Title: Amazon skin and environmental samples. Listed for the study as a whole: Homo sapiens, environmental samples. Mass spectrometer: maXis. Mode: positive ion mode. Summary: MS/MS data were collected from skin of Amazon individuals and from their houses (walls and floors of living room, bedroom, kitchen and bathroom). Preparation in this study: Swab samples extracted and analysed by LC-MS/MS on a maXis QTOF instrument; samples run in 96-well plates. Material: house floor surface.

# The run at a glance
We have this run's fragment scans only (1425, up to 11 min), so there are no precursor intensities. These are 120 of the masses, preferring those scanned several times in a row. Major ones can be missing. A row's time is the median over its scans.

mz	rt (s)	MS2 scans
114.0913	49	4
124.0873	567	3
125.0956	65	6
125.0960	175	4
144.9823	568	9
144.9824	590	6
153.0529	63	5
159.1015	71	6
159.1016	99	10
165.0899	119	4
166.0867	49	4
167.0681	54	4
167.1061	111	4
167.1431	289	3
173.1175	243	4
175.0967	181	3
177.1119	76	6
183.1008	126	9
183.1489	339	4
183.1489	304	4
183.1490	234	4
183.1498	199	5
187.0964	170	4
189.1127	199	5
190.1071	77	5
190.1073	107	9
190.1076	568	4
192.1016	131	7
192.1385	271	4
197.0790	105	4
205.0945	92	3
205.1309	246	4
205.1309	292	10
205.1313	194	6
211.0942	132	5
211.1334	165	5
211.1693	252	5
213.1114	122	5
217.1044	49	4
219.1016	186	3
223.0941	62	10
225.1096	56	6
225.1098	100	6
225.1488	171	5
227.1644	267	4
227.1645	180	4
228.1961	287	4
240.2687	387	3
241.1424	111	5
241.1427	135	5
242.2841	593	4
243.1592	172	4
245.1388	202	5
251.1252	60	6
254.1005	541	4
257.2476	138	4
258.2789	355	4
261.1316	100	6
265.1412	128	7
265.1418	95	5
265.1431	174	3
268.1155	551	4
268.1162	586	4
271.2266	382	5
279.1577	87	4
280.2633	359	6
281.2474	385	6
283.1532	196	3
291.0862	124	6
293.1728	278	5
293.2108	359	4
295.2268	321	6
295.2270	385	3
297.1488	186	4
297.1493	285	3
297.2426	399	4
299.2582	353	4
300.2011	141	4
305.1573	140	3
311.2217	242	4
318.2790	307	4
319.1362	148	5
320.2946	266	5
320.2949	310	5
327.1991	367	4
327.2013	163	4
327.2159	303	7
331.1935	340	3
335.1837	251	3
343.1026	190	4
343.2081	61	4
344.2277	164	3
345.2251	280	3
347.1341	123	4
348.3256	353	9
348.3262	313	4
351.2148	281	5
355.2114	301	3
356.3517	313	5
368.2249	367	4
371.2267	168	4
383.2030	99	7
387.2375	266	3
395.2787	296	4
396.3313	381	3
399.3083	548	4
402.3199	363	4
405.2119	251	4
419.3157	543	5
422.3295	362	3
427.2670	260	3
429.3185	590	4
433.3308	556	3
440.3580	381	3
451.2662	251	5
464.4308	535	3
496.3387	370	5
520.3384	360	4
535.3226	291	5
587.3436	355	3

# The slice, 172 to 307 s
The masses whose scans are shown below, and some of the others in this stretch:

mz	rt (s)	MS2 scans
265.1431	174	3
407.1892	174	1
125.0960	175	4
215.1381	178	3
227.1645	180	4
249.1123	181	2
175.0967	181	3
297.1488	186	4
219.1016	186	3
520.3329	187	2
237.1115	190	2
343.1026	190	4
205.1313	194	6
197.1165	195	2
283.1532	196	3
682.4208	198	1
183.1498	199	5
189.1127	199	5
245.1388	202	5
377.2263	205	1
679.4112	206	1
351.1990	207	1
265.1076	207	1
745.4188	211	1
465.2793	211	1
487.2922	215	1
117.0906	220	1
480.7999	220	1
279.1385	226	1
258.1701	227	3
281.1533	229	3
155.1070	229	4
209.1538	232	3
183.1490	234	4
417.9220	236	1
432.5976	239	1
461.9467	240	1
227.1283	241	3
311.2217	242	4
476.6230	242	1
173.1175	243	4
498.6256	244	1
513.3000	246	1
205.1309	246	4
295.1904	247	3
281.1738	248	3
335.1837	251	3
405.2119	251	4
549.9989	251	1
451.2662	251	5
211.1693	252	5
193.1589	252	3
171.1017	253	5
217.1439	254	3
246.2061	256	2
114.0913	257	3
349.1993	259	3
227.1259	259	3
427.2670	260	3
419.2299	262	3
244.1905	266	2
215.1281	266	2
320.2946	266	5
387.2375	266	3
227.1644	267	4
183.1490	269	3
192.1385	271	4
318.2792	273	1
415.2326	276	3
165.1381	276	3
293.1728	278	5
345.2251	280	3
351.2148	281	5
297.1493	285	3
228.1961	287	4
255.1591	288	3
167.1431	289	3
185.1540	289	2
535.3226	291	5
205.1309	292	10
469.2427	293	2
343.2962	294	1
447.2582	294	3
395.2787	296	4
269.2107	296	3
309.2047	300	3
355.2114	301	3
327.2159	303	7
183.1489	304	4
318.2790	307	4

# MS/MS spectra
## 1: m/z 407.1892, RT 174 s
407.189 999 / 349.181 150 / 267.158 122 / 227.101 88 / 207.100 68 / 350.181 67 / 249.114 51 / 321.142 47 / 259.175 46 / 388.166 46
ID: No annotation.

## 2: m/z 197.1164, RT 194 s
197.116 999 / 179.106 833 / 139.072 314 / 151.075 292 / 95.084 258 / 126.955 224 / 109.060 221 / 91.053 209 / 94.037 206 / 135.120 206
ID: Neutral losses: H2O to 179.106, C2H6O to 151.075. Best ion formula, uncertain: C11H17O3+.

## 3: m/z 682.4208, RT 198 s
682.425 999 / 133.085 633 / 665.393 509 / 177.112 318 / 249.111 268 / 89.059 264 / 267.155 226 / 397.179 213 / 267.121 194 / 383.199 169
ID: Neutral losses: NH3 to 665.393. Best ion formula, uncertain: C29H64NO16+. The call may need more than this one scan.

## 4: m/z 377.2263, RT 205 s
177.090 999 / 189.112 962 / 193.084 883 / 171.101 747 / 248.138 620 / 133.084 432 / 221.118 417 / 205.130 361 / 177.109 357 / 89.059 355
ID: Fragments with one fitting formula: 89.059 C4H9O2+. Possible markers: 89.059 (polyethylene glycol unit).

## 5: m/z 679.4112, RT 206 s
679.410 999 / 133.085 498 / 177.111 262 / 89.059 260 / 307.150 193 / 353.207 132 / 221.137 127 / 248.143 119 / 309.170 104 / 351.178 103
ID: [M+H]+ of C30H62O16, probably HO-PEG15-OH, OCCOCCOCCOCCOCCOCCOCCOCCOCCOCCOCCOCCOCCOCCOCCO. Confidence 0.85. Likely class: Organooxygen compounds.
Ranked candidates for C30H62O16 [M+H]+: HO-PEG15-OH, OCCOCCOCCOCCOCCOCCOCCOCCOCCOCCOCCOCCOCCOCCOCCO, p=85% | something else, p=15%

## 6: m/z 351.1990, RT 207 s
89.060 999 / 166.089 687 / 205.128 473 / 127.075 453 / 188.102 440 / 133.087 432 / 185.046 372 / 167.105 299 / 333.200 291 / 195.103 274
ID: Fragments with one fitting formula: 133.087 C6H13O3+, 89.060 C4H9O2+. Possible markers: 133.087 (polyethylene glycol unit), 89.060 (polyethylene glycol unit).

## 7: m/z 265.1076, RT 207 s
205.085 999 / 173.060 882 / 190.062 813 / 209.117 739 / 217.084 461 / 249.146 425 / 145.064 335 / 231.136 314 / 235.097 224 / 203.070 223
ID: Composition C14H17O5+; not identified further. Confidence 1.00.
Ranked candidates for C14H16O5 [M+H]+: COC(=O)C=CC=Cc1cc(OC)c(O)c(OC)c1, p=13% | something else, p=87%

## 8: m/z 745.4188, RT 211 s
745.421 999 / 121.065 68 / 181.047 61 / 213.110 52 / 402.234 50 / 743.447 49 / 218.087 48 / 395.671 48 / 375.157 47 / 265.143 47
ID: Best ion formula, uncertain: C32H66NaO17+. This ion alone may not settle the call.

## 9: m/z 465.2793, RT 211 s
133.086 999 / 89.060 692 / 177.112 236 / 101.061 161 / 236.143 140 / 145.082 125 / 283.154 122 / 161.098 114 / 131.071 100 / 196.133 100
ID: Fragments with one fitting formula: 131.071 C6H11O3+, 101.061 C5H9O2+, 89.060 C4H9O2+. Possible markers: 89.060 (polyethylene glycol unit).

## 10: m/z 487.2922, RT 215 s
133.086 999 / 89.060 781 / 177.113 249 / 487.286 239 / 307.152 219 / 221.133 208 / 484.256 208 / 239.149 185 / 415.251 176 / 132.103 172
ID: Fragments with one fitting formula: 132.103 C6H14NO2+, 89.060 C4H9O2+. Possible markers: 89.060 (polyethylene glycol unit).

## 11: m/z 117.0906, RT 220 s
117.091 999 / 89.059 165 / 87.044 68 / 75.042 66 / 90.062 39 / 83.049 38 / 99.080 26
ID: Ion C6H13O2+, likely [M+H]+ of C6H12O2; structure open. Confidence 0.98.
Ranked candidates for C6H12O2 [M+H]+: hexanoate, CCCCCC(=O)O, p=37% | 4-Methylvaleric acid, CC(C)CCC(=O)O, p=7% | 2-Methylvaleric Acid, CCCC(C)C(=O)O, p=4% | 2,2-dimethylbutyric acid, CCC(C)(C)C(=O)O, p=3% | 2-ethylbutyric acid, CCC(CC)C(=O)O, p=3% | something else, p=46%

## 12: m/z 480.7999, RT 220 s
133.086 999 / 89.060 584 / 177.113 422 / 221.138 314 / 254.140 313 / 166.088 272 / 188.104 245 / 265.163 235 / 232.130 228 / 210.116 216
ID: Fragments with one fitting formula: 89.060 C4H9O2+. Possible markers: 89.060 (polyethylene glycol unit).

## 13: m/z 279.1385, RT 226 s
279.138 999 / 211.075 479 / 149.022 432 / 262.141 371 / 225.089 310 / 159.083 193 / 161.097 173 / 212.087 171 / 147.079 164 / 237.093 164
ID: Neutral losses: C5H8 to 211.075.

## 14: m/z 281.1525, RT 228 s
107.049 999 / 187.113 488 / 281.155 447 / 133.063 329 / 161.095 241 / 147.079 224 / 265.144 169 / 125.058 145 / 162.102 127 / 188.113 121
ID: Best ion formula, uncertain: C19H21O2+. A better scan would help confirm this. Confidence 0.85.

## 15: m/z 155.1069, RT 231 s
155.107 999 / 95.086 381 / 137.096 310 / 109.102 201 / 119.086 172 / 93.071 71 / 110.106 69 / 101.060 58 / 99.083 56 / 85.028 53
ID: Composition C9H15O2+; not identified further. Confidence 1.00.

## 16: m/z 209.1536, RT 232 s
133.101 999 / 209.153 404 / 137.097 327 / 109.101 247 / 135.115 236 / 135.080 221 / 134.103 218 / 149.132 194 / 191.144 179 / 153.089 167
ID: Composition C13H21O2+; not identified further. Confidence 1.00.

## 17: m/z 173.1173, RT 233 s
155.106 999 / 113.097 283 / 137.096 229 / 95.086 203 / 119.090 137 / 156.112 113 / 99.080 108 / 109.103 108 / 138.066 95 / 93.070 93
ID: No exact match. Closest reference: gamma-Decalactone, CCCCCCC1CCC(=O)O1 ([M+H]+ 171.1380), shifted by +1.9793 (+O -CH2). Formula C9H16O3, [M+H]+. Treat the relationship as a lead only.

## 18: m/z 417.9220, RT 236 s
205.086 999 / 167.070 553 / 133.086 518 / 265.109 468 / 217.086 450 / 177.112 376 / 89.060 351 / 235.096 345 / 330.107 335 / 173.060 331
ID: Fragments with one fitting formula: 89.060 C4H9O2+. Possible markers: 89.060 (polyethylene glycol unit).

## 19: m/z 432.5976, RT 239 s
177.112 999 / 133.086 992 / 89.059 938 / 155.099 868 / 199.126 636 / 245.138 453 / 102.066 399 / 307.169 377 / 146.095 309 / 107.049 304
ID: Fragments with one fitting formula: 133.086 C6H13O3+, 89.059 C4H9O2+. Possible markers: 133.086 (polyethylene glycol unit), 89.059 (polyethylene glycol unit).

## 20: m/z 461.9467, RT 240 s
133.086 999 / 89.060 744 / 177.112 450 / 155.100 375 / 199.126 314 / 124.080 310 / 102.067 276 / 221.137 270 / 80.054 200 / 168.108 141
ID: Fragments with one fitting formula: 89.060 C4H9O2+. Possible markers: 89.060 (polyethylene glycol unit).

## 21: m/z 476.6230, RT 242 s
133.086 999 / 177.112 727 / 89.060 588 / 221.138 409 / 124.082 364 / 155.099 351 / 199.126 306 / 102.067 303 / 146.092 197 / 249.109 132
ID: Fragments with one fitting formula: 89.060 C4H9O2+. Possible markers: 89.060 (polyethylene glycol unit).

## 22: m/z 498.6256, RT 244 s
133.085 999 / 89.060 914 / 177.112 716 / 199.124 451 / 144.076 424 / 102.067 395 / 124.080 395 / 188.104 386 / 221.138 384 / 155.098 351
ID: Fragments with one fitting formula: 144.076 C5H10N3O2+, 89.060 C4H9O2+. Possible markers: 89.060 (polyethylene glycol unit).

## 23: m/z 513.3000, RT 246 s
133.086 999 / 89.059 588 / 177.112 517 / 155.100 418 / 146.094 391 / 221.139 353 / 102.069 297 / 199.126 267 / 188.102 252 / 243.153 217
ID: Fragments with one fitting formula: 89.059 C4H9O2+. Possible markers: 89.059 (polyethylene glycol unit).

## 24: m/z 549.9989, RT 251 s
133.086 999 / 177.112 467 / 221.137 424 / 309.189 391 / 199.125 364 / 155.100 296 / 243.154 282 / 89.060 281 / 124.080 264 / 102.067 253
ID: Fragments with one fitting formula: 89.060 C4H9O2+. Possible markers: 89.060 (polyethylene glycol unit).

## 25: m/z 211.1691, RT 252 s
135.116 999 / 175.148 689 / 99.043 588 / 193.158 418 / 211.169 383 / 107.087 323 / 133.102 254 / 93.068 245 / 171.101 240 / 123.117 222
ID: Composition C13H23O2+; not identified further. Confidence 0.99.

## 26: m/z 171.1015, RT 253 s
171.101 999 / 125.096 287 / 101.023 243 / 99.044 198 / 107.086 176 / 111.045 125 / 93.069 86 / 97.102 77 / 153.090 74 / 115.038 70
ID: Composition C9H15O3+; not identified further. Confidence 1.00.

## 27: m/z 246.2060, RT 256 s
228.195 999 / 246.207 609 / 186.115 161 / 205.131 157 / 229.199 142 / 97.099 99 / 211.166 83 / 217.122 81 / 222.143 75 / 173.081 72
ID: Neutral losses: H2O to 228.195. Ion C13H28NO3+, likely [M+H]+ of C13H27NO3; structure open. Confidence 0.73.

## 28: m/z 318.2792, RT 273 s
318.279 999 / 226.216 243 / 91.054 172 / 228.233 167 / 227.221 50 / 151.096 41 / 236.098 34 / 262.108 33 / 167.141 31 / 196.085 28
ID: Composition C21H36NO+; not identified further. Confidence 0.99.

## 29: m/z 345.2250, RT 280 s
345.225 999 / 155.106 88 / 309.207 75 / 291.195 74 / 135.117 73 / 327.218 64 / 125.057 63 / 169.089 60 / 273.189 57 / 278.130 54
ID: Best ion formula, uncertain: C18H33O6+. This ion alone may not settle the call.

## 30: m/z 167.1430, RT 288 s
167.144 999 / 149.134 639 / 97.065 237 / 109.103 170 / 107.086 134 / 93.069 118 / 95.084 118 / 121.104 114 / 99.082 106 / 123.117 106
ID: Ion C11H19O+, likely [M+H]+ of C11H18O; structure open.

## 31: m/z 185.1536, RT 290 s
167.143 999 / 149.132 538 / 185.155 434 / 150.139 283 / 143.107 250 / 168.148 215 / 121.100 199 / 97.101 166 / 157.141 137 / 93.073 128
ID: Composition C11H21O2+; not identified further. Confidence 1.00.
Ranked candidates for C11H20O2 [M+H]+: delta-Undecalactone, CCCCCCC1CCCC(=O)O1, p=10% | CCCCCCC1(C)CCC(=O)O1, p=7% | 7-pentyloxepan-2-one, CCCCCC1CCCCC(=O)O1, p=6% | gamma-Undecalactone, CCCCCCCC1CCC(=O)O1, p=4% | something else, p=73%

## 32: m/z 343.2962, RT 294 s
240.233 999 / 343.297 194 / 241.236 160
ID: Composition C19H39N2O3+; not identified further. Confidence 1.00. Likely class: Carboxylic acids and derivatives.

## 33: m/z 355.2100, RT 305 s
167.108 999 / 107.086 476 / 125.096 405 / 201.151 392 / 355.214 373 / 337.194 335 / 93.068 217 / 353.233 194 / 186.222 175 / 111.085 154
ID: Best ion formula, uncertain: C19H31O6+. A better scan would help confirm this.

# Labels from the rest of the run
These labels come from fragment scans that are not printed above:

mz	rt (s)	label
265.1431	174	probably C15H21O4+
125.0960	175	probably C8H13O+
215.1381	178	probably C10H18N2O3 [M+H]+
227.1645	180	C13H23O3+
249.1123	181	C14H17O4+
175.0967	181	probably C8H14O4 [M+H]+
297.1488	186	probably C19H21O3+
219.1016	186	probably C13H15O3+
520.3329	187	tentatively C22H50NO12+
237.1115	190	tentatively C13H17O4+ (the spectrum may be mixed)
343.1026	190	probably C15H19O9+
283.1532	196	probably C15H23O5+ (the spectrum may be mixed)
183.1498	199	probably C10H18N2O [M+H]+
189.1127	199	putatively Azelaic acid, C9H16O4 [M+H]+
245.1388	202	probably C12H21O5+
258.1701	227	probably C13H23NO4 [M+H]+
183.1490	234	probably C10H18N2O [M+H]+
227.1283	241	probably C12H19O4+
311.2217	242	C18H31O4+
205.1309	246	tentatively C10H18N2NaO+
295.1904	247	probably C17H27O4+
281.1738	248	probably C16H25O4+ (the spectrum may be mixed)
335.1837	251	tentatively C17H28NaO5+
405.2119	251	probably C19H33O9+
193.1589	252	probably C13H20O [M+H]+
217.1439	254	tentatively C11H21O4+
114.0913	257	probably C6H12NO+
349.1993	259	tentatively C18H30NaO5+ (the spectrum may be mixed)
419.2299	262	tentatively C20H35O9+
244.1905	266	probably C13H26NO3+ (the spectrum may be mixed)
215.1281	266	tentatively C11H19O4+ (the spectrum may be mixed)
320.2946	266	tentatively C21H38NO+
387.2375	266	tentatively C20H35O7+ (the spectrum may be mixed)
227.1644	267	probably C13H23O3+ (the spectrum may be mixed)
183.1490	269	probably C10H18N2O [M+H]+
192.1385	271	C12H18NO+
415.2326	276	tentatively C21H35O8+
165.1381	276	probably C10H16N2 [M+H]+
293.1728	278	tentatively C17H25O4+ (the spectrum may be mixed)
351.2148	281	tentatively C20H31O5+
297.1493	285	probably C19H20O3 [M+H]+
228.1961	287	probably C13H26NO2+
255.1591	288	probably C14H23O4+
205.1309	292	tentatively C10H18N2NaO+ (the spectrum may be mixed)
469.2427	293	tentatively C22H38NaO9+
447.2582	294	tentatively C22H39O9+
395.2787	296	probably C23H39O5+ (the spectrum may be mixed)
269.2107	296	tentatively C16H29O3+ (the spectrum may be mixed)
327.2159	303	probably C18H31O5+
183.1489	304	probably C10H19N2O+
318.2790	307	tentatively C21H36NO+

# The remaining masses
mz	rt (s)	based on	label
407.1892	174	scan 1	unassigned
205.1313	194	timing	probably [M+Na]+ of the molecule that gives 183.1498 (C10H18N2O)
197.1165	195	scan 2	tentatively C11H17O3+
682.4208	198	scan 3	tentatively C29H64NO16+
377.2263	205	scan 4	unassigned
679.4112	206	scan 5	likely HO-PEG15-OH, C30H62O16 [M+H]+, usually a lab contaminant
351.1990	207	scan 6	unassigned
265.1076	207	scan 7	C14H17O5+
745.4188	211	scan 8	tentatively C32H66NaO17+
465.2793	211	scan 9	unassigned
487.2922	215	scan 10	unassigned
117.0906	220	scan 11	probably C6H12O2 [M+H]+
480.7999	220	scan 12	unassigned
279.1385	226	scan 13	unassigned
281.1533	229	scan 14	tentatively C19H21O2+
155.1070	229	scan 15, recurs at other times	C9H15O2+ (perhaps background, or a peak's tail)
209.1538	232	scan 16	C13H21O2+
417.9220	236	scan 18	unassigned
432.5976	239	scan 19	unassigned
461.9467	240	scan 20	unassigned
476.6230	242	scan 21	unassigned
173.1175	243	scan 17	probably C9H16O3 [M+H]+
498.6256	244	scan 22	unassigned
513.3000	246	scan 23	unassigned
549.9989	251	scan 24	unassigned
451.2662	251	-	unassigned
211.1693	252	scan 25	C13H23O2+
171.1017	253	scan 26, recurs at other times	C9H15O3+ (perhaps background, or a peak's tail)
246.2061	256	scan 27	probably C13H27NO3 [M+H]+
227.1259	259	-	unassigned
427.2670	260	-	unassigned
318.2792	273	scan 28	C21H36NO+
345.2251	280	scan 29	tentatively C18H33O6+
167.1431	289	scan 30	probably C11H18O [M+H]+
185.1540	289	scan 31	C11H21O2+
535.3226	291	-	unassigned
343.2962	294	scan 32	C19H39N2O3+
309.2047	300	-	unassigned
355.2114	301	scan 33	tentatively C19H31O6+

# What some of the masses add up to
- At 199 s, 2 masses probably come from one molecule, C10H18N2O: 183.1498 [M+H]+ and 205.1313 [M+Na]+.